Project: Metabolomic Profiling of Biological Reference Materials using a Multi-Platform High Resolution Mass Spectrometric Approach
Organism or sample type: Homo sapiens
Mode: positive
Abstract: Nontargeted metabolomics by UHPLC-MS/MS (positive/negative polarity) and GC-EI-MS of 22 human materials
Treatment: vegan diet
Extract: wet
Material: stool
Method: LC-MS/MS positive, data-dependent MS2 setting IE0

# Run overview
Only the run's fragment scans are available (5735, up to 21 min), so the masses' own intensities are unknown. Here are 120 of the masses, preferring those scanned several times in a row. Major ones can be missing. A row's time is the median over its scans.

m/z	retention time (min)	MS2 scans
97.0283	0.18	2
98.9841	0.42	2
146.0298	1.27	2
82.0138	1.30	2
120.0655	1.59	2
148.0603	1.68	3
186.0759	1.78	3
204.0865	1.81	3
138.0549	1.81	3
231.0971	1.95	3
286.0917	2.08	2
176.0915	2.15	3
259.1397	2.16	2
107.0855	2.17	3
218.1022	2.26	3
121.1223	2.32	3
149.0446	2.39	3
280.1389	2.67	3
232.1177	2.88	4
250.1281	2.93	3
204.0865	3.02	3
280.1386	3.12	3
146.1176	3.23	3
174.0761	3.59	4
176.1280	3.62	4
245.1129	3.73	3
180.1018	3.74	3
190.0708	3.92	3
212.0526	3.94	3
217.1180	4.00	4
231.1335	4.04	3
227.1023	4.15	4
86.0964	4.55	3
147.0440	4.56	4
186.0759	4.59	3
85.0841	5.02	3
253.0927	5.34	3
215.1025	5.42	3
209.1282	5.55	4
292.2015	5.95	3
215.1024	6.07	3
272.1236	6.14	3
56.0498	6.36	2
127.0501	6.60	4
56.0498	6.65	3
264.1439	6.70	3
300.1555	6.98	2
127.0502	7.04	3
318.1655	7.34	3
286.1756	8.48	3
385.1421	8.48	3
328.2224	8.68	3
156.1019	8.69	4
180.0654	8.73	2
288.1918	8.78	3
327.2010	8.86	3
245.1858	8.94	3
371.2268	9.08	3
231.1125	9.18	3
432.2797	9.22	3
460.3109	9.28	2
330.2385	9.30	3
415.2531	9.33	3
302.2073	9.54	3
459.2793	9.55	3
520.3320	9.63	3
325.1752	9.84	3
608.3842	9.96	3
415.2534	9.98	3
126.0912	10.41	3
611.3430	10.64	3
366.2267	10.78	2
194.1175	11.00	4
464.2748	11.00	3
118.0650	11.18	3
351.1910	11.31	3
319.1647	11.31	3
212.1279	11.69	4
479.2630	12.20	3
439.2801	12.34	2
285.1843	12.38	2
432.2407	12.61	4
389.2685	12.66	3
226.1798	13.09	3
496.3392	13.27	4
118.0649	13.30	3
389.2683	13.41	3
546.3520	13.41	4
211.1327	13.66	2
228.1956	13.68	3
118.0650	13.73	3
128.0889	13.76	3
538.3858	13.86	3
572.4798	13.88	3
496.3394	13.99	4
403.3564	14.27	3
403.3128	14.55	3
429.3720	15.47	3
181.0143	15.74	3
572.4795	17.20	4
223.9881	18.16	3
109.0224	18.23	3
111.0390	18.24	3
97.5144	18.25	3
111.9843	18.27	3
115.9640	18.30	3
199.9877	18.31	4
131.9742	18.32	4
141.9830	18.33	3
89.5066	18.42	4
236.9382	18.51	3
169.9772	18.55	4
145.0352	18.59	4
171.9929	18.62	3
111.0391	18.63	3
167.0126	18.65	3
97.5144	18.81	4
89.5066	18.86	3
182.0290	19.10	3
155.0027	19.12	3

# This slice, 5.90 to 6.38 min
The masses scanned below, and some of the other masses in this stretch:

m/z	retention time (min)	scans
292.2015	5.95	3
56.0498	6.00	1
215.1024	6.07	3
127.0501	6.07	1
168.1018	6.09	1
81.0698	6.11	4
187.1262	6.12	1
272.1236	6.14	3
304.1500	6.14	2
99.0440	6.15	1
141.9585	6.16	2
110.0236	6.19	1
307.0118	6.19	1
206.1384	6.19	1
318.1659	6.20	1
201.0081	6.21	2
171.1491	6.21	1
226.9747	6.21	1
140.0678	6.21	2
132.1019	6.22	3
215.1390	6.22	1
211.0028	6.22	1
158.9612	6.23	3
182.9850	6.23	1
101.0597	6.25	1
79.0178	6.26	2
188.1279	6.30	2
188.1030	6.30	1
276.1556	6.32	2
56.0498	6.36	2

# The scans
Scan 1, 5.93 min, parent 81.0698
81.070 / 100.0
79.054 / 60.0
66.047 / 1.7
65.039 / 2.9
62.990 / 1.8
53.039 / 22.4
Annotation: Composition C6H9+; not identified further.

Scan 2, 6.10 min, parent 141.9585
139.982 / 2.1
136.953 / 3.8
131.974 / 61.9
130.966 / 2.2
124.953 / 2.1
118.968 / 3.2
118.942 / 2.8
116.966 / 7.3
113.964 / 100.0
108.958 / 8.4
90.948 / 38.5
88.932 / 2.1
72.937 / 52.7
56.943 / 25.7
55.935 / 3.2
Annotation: Likely inorganic or metal-containing ion.

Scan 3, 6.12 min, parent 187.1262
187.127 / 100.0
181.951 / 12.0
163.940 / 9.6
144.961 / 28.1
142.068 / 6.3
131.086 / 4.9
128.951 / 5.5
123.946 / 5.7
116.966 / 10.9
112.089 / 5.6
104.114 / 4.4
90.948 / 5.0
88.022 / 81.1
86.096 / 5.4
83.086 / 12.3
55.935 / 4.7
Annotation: [M+H]+ of C9H18N2S, probably 3-cyclohexyl-1,1-dimethylthiourea, CN(C)C(=S)NC1CCCCC1. This scan alone may not settle the call.
Peak assignments: 187.127 C9H19N2S+ precursor | 142.068 C7H12NS+ (C2H7N lost) | 88.022 C3H6NS+ (C6H13N lost) | 86.096 C5H12N+ | 83.086 C6H11+ (*C1CCCCC1)
Ranked candidates for C9H18N2S [M+H]+: 3-cyclohexyl-1,1-dimethylthiourea, CN(C)C(=S)NC1CCCCC1 (0.71) | other (0.29)

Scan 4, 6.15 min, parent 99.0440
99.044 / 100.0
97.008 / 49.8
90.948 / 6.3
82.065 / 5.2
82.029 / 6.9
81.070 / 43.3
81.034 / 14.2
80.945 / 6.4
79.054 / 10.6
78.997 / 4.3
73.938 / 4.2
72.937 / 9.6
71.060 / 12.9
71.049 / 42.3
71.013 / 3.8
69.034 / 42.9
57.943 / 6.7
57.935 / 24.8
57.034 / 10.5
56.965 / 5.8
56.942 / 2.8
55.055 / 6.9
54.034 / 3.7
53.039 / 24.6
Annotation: Composition C5H7O2+; not identified further.

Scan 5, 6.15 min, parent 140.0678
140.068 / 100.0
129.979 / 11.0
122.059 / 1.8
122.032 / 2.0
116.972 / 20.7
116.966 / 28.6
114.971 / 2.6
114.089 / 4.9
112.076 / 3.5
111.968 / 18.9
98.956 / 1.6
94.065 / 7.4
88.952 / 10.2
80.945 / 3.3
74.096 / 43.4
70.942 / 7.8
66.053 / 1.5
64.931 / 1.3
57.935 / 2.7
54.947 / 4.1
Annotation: Likely inorganic or metal-containing ion. This scan alone may not settle the call.

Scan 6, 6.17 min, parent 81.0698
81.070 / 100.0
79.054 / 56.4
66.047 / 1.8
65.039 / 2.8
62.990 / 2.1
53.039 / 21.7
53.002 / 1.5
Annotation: Composition C6H9+; not identified further.

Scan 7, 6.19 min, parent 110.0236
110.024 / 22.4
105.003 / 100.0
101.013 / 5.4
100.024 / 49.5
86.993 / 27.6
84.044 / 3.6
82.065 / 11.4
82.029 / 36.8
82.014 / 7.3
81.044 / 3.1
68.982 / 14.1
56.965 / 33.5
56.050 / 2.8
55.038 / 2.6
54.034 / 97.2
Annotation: Losses from the precursor: CO to 82.029. Low-mass fragments fit 82.029 C4H4NO+, 54.034 C3H4N+.

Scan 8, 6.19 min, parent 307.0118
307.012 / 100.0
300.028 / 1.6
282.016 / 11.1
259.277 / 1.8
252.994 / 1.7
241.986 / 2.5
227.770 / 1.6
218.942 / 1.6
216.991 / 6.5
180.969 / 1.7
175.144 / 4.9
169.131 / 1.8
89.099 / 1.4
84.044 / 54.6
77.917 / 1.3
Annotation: Tentative formulas, best first: C13H8ClN2O5+, score 0.09. Low-mass fragments fit 84.044 C4H6NO+.

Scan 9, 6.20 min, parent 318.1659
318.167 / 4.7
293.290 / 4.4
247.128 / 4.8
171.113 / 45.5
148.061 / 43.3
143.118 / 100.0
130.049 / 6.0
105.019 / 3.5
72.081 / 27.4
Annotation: [M+H]+ of C13H23N3O6; a weak lead is Ala-Val-Glu, CC(N)C(=O)NC(C(=O)NC(CCC(=O)O)C(=O)O)C(C)C or something close to it. Class: Polypeptides.
Peak assignments: 318.167 C13H24N3O6+ precursor | 247.128 C10H19N2O5+ (C3H5NO lost) | 171.113 C8H15N2O2+ | 148.061 C5H10NO4+ | 143.118 C7H15N2O+ | 130.049 C5H8NO3+ | 72.081 C4H10N+
Ranked candidates for C13H23N3O6 [M+H]+: Ala-Val-Glu, CC(N)C(=O)NC(C(=O)NC(CCC(=O)O)C(=O)O)C(C)C (0.47) | other (0.53)

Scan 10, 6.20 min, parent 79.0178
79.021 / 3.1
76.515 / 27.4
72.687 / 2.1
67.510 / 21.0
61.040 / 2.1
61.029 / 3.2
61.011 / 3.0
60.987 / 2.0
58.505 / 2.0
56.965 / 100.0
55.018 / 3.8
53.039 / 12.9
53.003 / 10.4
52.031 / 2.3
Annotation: Composition C5H3O+; not identified further. May be an in-source fragment. Much of the strong signal is not assigned to this ion.

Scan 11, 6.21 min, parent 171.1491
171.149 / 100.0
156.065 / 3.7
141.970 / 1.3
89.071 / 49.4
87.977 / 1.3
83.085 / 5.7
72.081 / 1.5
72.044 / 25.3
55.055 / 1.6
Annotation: C9H19N2O+; most likely C9H18N2O as [M+H]+. No structure assigned.
Peak assignments: 171.149 C9H19N2O+ precursor | 89.071 C3H9N2O+ (C6H10 lost) | 83.085 C6H11+ (C3H8N2O lost) | 72.044 C3H6NO+ (C6H13N lost)
Ranked candidates for C9H18N2O [M+H]+: 3-Cyclohexyl-1,1-dimethylurea, CN(C)C(=O)NC1CCCCC1 (0.28) | other (0.72)

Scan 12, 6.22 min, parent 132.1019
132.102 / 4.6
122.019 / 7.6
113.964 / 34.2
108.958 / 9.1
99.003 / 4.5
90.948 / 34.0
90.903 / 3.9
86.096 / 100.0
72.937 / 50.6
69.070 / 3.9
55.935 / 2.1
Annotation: [M+H]+ of C6H13NO2; a weak lead is Leucine, CC(C)CC(N)C(=O)O or something close to it.

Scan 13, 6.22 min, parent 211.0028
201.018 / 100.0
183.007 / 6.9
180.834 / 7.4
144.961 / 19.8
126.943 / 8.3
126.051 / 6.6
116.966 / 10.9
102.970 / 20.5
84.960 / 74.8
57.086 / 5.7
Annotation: Likely inorganic or metal-containing ion.

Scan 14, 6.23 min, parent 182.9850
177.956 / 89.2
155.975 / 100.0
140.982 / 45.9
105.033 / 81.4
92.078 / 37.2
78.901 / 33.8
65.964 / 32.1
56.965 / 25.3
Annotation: Likely inorganic or metal-containing ion.

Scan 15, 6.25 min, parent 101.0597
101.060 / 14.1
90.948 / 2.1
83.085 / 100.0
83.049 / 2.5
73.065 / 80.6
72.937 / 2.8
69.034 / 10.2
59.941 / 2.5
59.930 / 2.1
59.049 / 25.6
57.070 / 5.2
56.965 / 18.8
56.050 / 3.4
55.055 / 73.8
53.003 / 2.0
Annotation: C5H9O2+; most likely C5H8O2 as [M+H]+. No structure assigned.
Peak assignments: 101.060 C5H9O2+ precursor | 73.065 C4H9O+ (CO lost) | 69.034 C4H5O+ (CH4O lost) | 59.049 C3H7O+ (C2H2O lost) | 57.070 C4H9+ (CO2 lost) | 55.055 C4H7+ (CH2O2 lost)
Ranked candidates for C5H8O2 [M+H]+: Methyl methacrylate, C=C(C)C(=O)OC (0.13) | Tiglic acid, CC=C(C)C(=O)O (0.05) | other (0.82)

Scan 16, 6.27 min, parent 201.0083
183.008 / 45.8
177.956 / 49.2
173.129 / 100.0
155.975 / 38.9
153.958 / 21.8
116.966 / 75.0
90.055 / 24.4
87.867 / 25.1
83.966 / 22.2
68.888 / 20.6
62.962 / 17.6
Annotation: Likely inorganic or metal-containing ion. This scan alone may not settle the call.

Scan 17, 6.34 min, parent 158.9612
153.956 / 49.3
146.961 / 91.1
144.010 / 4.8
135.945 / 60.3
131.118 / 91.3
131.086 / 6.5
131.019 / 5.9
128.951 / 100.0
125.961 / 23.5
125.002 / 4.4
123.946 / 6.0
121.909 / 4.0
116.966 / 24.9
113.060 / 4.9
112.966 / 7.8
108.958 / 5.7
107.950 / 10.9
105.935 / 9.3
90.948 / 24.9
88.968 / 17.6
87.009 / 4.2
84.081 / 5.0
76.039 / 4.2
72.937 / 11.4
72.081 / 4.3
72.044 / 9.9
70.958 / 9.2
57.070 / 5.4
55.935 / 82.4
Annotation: Likely inorganic or metal-containing ion.

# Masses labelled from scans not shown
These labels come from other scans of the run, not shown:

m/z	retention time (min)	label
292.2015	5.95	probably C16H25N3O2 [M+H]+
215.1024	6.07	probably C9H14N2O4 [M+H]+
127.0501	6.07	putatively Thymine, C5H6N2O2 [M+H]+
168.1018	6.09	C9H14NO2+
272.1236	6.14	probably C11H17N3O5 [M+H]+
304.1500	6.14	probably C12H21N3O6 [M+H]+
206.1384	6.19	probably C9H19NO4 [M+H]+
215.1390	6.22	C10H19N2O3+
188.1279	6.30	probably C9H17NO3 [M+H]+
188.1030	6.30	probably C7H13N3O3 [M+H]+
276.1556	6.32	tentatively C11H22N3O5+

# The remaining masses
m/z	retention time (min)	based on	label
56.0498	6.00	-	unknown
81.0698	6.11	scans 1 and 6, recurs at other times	probably C6H9+ (perhaps background, or a peak's tail)
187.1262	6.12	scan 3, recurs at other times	likely 3-cyclohexyl-1,1-dimethylthiourea, C9H18N2S [M+H]+ (perhaps background, or a peak's tail)
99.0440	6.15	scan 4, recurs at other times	probably C5H7O2+ (perhaps background, or a peak's tail)
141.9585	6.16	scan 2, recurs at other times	probably an inorganic or metal-containing ion (perhaps background, or a peak's tail)
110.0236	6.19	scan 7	unknown
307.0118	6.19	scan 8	unknown
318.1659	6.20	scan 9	tentatively Ala-Val-Glu or an isomer, C13H23N3O6 [M+H]+
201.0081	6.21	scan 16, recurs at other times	probably an inorganic or metal-containing ion (perhaps background, or a peak's tail)
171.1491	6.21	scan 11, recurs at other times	probably C9H18N2O [M+H]+ (perhaps background, or a peak's tail)
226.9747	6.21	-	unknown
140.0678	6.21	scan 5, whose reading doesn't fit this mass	unknown
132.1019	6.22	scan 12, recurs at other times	tentatively Leucine or an isomer, C6H13NO2 [M+H]+ (perhaps background, or a peak's tail)
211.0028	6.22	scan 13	probably an inorganic or metal-containing ion
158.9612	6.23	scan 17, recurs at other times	probably an inorganic or metal-containing ion (perhaps background, or a peak's tail)
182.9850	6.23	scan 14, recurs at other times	probably an inorganic or metal-containing ion (perhaps background, or a peak's tail)
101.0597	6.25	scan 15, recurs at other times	probably C5H8O2 [M+H]+ (perhaps background, or a peak's tail)
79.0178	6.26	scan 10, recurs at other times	probably C5H3O+ (the spectrum may be mixed) (perhaps background, or a peak's tail)
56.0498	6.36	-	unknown